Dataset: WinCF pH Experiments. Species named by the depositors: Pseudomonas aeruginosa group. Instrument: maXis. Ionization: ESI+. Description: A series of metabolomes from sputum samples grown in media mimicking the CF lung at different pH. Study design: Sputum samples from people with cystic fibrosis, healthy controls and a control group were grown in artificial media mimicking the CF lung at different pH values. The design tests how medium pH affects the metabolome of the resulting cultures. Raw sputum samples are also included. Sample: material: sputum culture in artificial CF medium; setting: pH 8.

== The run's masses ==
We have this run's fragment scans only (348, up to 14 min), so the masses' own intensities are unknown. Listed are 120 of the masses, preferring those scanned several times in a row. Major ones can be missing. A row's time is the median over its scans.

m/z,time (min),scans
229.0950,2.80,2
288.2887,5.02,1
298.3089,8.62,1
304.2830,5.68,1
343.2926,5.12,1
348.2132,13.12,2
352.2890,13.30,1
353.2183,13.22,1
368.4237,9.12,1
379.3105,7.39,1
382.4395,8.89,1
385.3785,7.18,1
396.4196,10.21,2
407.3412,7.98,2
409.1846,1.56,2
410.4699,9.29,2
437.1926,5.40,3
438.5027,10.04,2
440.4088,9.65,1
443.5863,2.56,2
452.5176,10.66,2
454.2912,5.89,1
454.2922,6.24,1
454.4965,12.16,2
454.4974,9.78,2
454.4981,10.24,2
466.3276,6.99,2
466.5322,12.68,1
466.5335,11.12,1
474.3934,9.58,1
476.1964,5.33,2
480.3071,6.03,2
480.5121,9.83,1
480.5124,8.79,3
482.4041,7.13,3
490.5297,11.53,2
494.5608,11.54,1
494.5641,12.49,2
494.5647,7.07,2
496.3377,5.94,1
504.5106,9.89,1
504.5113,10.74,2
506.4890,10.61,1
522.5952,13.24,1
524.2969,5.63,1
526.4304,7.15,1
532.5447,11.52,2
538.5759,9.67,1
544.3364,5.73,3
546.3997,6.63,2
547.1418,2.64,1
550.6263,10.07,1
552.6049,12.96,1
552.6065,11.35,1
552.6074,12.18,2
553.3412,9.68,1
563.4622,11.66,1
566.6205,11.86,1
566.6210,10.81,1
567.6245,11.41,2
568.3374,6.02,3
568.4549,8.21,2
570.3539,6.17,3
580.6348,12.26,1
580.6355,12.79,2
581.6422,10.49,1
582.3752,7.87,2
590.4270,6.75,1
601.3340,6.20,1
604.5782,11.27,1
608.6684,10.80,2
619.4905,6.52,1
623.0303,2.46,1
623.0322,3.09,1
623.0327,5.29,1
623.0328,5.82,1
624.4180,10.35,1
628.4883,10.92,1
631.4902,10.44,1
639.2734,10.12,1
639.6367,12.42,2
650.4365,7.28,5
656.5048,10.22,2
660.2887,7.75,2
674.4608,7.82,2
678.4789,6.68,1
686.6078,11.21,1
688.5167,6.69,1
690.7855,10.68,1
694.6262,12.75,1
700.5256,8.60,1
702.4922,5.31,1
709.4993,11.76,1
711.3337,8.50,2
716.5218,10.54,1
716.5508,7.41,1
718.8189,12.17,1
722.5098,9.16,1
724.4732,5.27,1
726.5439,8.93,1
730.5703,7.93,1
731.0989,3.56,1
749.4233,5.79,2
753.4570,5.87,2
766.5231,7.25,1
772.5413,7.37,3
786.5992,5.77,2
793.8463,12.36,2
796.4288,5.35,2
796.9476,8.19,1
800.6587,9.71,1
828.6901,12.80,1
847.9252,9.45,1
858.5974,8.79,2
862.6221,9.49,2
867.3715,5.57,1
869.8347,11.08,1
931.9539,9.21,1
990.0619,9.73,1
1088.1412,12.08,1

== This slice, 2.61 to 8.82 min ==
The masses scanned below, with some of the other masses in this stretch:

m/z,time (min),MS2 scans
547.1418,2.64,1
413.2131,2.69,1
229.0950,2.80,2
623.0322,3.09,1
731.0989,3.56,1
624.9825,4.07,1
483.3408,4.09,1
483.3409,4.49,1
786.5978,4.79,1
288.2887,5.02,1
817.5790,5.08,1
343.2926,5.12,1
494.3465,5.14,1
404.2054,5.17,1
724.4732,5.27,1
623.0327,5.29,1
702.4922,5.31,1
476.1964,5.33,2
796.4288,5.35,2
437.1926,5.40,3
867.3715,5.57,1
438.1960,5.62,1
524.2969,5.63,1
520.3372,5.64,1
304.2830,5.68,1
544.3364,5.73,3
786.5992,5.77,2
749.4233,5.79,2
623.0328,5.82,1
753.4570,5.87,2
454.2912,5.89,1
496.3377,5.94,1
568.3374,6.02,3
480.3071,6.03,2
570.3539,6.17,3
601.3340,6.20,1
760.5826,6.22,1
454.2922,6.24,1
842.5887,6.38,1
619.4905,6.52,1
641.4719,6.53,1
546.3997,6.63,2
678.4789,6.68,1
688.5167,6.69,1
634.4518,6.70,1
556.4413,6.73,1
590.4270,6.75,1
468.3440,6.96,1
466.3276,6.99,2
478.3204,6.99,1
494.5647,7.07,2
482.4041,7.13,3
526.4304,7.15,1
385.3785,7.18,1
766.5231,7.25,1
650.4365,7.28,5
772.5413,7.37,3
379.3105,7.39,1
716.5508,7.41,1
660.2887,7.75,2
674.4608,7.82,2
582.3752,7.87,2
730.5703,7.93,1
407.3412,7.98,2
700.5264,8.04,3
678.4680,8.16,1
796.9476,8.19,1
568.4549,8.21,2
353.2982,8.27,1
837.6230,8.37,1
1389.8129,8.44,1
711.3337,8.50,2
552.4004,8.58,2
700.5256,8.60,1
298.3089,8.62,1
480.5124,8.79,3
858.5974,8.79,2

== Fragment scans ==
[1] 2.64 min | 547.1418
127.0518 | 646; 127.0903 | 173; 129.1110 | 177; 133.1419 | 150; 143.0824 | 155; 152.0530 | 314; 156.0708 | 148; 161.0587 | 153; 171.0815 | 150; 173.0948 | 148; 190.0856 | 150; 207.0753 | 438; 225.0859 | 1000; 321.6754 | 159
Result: Best ion formula, uncertain: C20H28N4O12P+. This scan alone may not settle the call. (p = 0.70).
Peaks: 127.0518 = C3H12O3P+; 143.0824 = C6H11N2O2+; 190.0856 = C11H12NO2+; 207.0753 = C10H11N2O3+; 225.0859 = C10H13N2O4+
Chance of each structure for C20H27N4O12P [M+H]+: Cc1cn(C2CC(O)C(COP(=O)(O)OC3CC(n4cc(C)c(=O)[nH]c4=O)OC3CO)O2)c(=O)[nH]c1=O (0.24); Cc1cn(C2CC(O)C(COP(=O)(O)OCC3OC(n4cc(C)c(=O)[nH]c4=O)CC3O)O2)c(=O)[nH]c1=O (0.07); other (0.69)

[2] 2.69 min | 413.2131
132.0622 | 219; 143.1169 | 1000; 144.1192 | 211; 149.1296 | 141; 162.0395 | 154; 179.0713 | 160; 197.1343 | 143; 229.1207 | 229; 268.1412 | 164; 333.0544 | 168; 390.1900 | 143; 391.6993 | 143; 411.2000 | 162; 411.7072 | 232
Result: Formula: undetermined. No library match.

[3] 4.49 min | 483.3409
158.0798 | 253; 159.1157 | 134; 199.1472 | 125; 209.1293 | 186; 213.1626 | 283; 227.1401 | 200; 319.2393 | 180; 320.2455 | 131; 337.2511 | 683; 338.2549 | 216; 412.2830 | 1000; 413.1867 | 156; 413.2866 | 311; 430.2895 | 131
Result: Tentative: glycocholic acid (C26H43NO6, [M+NH4]+), C1(O)CC2C(C(O)CC3CC(O)CCC32C)C2CCC(C(C)CCC(=O)NCC(=O)O)C12C, or a close isomer.
Peaks: 159.1157 = C12H15+; 199.1472 = C15H19+; 209.1293 = C11H17N2O2+; 213.1626 = C16H21+; 227.1401 = C11H19N2O3+; 319.2393 = C19H31N2O2+; 320.2455 = C19H32N2O2+•; 337.2511 = C24H33O+; 412.2830 = C26H38NO3+

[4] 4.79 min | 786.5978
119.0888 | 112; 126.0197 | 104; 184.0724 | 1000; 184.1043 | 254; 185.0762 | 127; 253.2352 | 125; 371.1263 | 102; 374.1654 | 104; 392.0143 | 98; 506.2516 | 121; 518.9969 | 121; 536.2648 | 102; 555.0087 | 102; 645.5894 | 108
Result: PC 36:2, C44H84NO8P, [M+H]+; phosphatidylcholine by its class-specific fragments. Sum composition; the individual chains are not resolved.

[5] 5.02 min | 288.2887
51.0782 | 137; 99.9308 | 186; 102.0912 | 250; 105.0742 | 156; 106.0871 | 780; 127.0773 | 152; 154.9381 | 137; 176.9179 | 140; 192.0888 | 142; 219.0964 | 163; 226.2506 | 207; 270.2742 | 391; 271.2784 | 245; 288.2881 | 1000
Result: Best ion formula, uncertain: C17H38NO2+. Some main peaks are unassigned, so the spectrum may be mixed.

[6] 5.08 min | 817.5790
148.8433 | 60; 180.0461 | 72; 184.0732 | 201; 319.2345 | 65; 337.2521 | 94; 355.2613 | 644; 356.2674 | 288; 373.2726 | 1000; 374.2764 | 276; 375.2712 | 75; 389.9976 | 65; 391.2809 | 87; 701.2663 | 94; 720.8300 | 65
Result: Best ion formula, uncertain: C48H81O10+. (p = 0.72).
Peaks: 337.2521 = C24H33O+; 355.2613 = C24H35O2+; 373.2726 = C24H37O3+; 375.2712 = C20H39O6+

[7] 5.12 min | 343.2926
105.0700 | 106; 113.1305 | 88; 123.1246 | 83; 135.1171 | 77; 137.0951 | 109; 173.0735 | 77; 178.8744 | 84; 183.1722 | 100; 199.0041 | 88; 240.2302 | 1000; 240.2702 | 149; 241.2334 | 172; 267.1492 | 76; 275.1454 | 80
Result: Small ions: 135.1171 C10H15+, 105.0700 C8H9+. Formula: undetermined. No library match.

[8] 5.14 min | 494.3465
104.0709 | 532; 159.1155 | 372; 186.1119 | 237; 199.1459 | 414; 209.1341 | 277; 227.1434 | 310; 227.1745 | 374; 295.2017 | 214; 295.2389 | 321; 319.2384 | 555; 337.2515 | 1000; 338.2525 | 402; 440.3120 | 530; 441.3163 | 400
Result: Ion formula C28H48NO6+; adduct and structure open. This scan alone may not settle the call.

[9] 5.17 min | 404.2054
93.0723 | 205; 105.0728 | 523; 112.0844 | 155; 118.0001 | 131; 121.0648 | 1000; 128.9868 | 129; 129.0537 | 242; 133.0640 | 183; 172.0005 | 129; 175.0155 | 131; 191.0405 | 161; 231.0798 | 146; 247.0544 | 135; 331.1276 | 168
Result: Best ion formula, uncertain: C22H30NO6+. Some main peaks are unassigned, so the spectrum may be mixed.

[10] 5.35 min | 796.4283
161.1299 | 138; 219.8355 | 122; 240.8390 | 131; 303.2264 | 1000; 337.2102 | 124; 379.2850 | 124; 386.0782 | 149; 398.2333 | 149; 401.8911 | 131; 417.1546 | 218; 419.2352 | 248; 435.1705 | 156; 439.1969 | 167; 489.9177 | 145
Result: Best ion formula, uncertain: C45H58N5O8+. (p = 0.66).
Peaks: 303.2264 = C15H31N2O4+; 435.1705 = C28H23N2O3+; 439.1969 = C23H27N4O5+

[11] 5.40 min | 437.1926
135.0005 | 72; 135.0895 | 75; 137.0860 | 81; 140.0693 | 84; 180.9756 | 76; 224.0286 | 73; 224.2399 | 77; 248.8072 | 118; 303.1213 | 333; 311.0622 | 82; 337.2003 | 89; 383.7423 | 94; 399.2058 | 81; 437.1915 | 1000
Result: Best ion formula, uncertain: C24H30NaO6+. This scan alone may not settle the call.

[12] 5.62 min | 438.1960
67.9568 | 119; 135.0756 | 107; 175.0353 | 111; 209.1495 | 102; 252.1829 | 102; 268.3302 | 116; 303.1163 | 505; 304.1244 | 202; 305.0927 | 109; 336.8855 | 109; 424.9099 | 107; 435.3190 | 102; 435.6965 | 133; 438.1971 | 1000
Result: Best ion formula, uncertain: C24H30NaO6+. The selected precursor is its M+1 isotope peak.

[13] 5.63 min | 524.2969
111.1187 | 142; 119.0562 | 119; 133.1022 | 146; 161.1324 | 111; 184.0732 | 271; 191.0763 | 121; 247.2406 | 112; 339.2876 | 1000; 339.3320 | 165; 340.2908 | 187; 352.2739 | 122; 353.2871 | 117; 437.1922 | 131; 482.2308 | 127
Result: A weak lead: LPS 18:1, C24H46NO9P, [M+H]+. (p = 0.57).
Peaks: 161.1324 = C12H17+; 247.2406 = C18H31+; 339.2876 = C21H39O3+; 437.1922 = C19H34O9P+

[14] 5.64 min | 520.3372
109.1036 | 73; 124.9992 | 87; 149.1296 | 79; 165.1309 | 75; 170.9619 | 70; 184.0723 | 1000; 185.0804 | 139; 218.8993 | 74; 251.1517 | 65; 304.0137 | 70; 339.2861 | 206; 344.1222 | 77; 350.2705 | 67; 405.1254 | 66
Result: A weak lead: LPC 18:2, C26H50NO7P, [M+H]+. (p = 0.57).
Peaks: 124.9992 = C2H6O4P+; 185.0804 = C9H13O4+; 350.2705 = C21H36NO3+

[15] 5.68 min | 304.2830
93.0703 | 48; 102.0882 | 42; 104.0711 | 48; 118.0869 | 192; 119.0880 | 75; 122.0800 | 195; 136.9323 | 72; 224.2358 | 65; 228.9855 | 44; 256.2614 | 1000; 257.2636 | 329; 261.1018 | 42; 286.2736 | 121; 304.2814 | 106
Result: Best ion formula, uncertain: C17H38NO3+. This scan alone may not settle the call.

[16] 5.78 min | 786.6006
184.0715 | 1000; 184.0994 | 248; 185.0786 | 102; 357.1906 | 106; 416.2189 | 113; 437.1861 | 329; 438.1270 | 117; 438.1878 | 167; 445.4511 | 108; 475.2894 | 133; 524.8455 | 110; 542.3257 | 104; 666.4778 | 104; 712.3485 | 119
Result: PC 36:2, C44H84NO8P, [M+H]+; phosphatidylcholine by its class-specific fragments.

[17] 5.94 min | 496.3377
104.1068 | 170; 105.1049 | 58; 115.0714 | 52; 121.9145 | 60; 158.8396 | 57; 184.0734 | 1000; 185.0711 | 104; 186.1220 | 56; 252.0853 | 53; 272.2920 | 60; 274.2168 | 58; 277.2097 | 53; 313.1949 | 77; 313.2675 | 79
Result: Level 3: LPC 16:0 | C24H50NO7P | [M+H]+. The spectrum gives chain length, not branching or attachment site.
Peaks: 104.1068 = C5H14NO+

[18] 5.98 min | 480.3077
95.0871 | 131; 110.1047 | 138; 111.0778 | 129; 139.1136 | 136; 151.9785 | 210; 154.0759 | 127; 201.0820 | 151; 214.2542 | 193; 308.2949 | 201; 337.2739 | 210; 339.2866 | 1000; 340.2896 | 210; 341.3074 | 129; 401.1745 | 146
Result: Level 3: LPE 18:1 | C23H46NO7P | [M+H]+.
Peaks: 308.2949 = C20H38NO+; 337.2739 = C21H37O3+

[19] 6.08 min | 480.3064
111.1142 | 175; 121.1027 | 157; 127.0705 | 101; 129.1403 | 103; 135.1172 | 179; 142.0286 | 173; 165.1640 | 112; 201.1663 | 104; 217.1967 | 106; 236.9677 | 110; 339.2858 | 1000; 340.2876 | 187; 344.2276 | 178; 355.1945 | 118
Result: Lipid: LPE 18:1 (C23H46NO7P, [M+H]+).
Peaks: 135.1172 = C10H15+; 165.1640 = C12H21+

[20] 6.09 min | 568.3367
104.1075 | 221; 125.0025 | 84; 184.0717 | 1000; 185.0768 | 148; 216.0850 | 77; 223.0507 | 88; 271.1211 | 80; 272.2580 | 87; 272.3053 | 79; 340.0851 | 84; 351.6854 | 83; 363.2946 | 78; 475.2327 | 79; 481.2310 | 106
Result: Lipid: LPC 22:6 (C30H50NO7P, [M+H]+).
Peaks: 104.1075 = C5H14NO+; 223.0507 = C11H12O3P+; 272.2580 = C16H34NO2+

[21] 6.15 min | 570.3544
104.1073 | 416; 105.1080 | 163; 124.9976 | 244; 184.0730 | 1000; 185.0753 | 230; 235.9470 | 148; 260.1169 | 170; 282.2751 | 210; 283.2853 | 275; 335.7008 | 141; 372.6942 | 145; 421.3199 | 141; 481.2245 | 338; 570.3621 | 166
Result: [M+H]+ of LPC 22:5, C30H52NO7P (rule-based lipid annotation).
Peaks: 104.1073 = C5H14NO+

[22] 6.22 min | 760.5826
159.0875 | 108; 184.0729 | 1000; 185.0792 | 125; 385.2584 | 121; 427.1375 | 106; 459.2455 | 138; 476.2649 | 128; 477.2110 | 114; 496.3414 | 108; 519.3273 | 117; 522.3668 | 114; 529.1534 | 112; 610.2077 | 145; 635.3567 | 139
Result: phosphatidylcholine; PC 34:1; C42H82NO8P; [M+H]+.
Peaks: 496.3414 = C24H51NO7P+

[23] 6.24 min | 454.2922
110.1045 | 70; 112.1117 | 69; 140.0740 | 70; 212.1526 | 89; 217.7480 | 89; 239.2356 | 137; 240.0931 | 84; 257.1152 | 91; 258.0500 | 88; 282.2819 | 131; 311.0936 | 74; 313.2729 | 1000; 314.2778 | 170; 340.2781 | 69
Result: Lipid: LPE 16:0 (C21H44NO7P, [M+H]+).
Peaks: 112.1117 = C7H14N+; 239.2356 = C16H31O+; 257.1152 = C9H22O6P+; 313.2729 = C19H37O3+

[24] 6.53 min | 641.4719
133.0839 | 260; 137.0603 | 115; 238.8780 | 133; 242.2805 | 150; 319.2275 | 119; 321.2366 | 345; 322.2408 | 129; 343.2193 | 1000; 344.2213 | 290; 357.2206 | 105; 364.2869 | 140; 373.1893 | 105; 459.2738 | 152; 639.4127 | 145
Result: Small ions: 137.0603 C8H9O2+. Formula: undetermined. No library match.

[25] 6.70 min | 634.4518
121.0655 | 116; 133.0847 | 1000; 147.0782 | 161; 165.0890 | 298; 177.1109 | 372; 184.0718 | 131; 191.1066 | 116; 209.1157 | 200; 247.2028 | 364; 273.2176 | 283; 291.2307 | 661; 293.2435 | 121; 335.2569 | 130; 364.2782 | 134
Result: [M+NH4]+ of C33H60O10: Nonoxynol-9, CCCCCCCCCc1ccc(OCCOCCOCCOCCOCCOCCOCCOCCOCCO)cc1, or an isomer much like it. (p = 0.92).
Peaks: 121.0655 = C8H9O+; 133.0847 = C6H13O3+; 177.1109 = C8H17O4+; 191.1066 = C12H15O2+; 209.1157 = C12H17O3+; 291.2307 = C19H31O2+; 335.2569 = C21H35O3+
Chance of each structure for C33H60O10 [M+NH4]+: Nonoxynol-9, CCCCCCCCCc1ccc(OCCOCCOCCOCCOCCOCCOCCOCCOCCO)cc1 (0.25); CCC(C)CCC(CC)c1ccc(OCCOCCOCCOCCOCCOCCOCCOCCOCCO)cc1 (0.07); CCC(C)CC(C)(CC)c1ccc(OCCOCCOCCOCCOCCOCCOCCOCCOCCO)cc1 (0.06); CCCCCCC(C)(C)c1ccc(OCCOCCOCCOCCOCCOCCOCCOCCOCCO)cc1 (0.05); other (0.57)

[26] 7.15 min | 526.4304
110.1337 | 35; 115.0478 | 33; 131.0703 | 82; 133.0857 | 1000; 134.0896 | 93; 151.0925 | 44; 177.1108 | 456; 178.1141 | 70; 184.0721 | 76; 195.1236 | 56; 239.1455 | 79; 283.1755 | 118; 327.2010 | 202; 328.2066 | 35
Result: Ion C27H60NO8+, likely [M+NH4]+ of C27H56O8; structure open. (p = 0.94). Likely class: Organooxygen compounds.
Peaks: 131.0703 = C6H11O3+; 195.1236 = C8H19O5+; 283.1755 = C12H27O7+; 327.2010 = C14H31O8+
Chance of each structure for C27H56O8 [M+NH4]+: CCCCCCCCCCCCCOCCOCCOCCOCCOCCOCCOCCO (0.17); CCCCCCCCCCCC(C)OCCOCCOCCOCCOCCOCCOCCO (in silico) (0.09); other (0.74)

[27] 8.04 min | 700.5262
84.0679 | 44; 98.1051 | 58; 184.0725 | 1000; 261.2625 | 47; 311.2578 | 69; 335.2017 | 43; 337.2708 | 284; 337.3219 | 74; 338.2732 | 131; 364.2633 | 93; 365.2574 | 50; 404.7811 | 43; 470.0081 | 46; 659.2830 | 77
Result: Best ion formula, uncertain: C39H75NO7P+. (p = 0.74). Likely class: Glycerophospholipids.
Peaks: 311.2578 = C19H35O3+; 335.2017 = C23H27O2+; 364.2633 = C25H34NO+

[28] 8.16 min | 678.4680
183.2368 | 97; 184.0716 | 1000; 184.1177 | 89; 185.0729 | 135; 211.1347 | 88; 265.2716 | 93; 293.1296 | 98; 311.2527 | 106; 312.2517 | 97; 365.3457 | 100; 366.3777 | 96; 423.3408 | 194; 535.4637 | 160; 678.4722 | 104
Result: Best ion formula, uncertain: C35H69NO9P+. This scan alone may not settle the call. (p = 0.65).
Peaks: 293.1296 = C16H22O3P+; 312.2517 = C18H34NO3+; 678.4722 = C35H69NO9P+ (precursor)

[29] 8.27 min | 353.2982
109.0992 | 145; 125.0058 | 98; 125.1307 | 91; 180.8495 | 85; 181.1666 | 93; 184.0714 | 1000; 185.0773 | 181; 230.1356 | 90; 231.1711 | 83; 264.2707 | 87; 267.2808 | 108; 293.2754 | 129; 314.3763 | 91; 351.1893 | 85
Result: Losses from the precursor: C2H4O2 to 293.2754. Formula: undetermined. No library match.

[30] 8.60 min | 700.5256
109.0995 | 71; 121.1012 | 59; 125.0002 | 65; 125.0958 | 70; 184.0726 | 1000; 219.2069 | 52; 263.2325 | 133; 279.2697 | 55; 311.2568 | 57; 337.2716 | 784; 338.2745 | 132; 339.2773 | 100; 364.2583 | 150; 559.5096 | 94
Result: Ion formula C39H75NO7P+; adduct and structure open. (p = 0.94). Likely class: Glycerophospholipids.
Peaks: 121.1012 = C9H13+; 125.0002 = C2H6O4P+; 125.0958 = C8H13O+; 279.2697 = C19H35O+; 311.2568 = C19H35O3+; 337.2716 = C21H37O3+; 364.2583 = C18H39NO4P+; 559.5096 = C37H67O3+

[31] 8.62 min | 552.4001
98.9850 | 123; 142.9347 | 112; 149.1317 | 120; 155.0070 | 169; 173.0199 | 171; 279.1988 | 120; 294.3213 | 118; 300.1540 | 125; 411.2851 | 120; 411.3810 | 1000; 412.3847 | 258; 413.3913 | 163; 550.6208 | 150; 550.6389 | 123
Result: Fragments are those of a lysophosphatidylethanolamine. Mass fits LPE 23:0, C28H58NO7P, as [M+H]+.
Peaks: 98.9850 = H4O4P+; 149.1317 = C11H17+; 173.0199 = C3H10O6P+; 279.1988 = C20H25N+•; 411.2851 = C20H44O6P+; 411.3810 = C26H51O3+

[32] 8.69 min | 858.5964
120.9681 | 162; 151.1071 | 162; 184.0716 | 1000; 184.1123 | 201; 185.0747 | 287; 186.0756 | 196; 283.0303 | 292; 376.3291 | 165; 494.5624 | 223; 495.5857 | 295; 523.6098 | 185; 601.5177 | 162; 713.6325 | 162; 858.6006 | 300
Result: Level 3: PC 42:8 | C50H84NO8P | [M+H]+.
Peaks: 120.9681 = C2H2O4P+; 184.1123 = C13H14N+; 494.5624 = C34H72N+; 601.5177 = C39H69O4+; 713.6325 = C46H83NO4+•; 858.6006 = C50H85NO8P+ (precursor)

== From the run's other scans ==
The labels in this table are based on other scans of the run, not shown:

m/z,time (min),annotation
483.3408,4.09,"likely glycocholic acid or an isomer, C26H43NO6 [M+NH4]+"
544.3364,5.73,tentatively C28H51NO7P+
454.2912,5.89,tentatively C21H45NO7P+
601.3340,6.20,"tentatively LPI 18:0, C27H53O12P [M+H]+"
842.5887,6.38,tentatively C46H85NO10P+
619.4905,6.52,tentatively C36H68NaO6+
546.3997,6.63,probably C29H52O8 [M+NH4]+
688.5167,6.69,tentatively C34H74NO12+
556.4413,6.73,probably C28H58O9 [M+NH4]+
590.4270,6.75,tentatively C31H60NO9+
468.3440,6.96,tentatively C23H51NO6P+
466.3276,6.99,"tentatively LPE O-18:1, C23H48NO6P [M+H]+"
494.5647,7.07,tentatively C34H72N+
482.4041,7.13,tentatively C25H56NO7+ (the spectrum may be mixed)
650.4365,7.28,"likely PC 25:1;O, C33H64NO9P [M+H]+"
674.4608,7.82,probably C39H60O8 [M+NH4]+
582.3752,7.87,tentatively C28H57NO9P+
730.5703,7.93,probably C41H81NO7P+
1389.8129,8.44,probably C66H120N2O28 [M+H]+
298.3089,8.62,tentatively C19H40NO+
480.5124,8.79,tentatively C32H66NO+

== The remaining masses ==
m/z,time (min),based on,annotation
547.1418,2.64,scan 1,tentatively C20H28N4O12P+
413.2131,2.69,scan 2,no label
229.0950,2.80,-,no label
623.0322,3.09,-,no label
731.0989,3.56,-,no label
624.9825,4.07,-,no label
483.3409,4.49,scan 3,"tentatively glycocholic acid or an isomer, C26H43NO6 [M+NH4]+"
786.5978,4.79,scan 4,"PC 36:2, C44H84NO8P [M+H]+"
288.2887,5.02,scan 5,tentatively C17H38NO2+ (the spectrum may be mixed)
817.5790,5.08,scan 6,tentatively C48H81O10+
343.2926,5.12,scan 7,no label
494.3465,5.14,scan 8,probably C28H48NO6+
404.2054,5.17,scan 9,tentatively C22H30NO6+ (the spectrum may be mixed)
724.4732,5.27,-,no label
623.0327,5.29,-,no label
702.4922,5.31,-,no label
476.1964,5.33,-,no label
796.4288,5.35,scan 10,tentatively C45H58N5O8+
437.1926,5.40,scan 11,tentatively C24H30NaO6+
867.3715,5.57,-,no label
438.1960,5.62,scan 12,perhaps an isotope peak of C24H30NaO6+
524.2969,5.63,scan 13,"tentatively LPS 18:1, C24H46NO9P [M+H]+"
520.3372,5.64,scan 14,"tentatively LPC 18:2, C26H50NO7P [M+H]+"
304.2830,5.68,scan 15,tentatively C17H38NO3+
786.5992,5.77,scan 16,"PC 36:2, C44H84NO8P [M+H]+"
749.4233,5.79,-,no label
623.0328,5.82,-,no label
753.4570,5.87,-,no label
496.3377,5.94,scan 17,"LPC 16:0, C24H50NO7P [M+H]+"
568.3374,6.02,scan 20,"LPC 22:6, C30H50NO7P [M+H]+"
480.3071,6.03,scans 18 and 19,"LPE 18:1, C23H46NO7P [M+H]+"
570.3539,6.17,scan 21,"LPC 22:5, C30H52NO7P [M+H]+"
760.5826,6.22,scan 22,"PC 34:1, C42H82NO8P [M+H]+"
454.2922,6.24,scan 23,"LPE 16:0, C21H44NO7P [M+H]+"
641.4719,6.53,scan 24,no label
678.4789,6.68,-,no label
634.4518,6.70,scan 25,"Nonoxynol-9 or an isomer, C33H60O10 [M+NH4]+, usually a lab contaminant"
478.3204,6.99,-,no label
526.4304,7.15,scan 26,probably C27H56O8 [M+NH4]+
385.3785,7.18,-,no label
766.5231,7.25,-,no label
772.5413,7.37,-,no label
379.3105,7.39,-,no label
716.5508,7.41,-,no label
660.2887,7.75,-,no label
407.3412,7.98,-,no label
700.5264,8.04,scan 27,tentatively C39H75NO7P+
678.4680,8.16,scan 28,tentatively C35H69NO9P+
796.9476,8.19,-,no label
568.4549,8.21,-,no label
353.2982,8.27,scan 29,no label
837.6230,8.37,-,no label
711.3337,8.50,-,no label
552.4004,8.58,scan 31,"LPE 23:0, C28H58NO7P [M+H]+"
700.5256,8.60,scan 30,C39H75NO7P+
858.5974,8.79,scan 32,"PC 42:8, C50H84NO8P [M+H]+"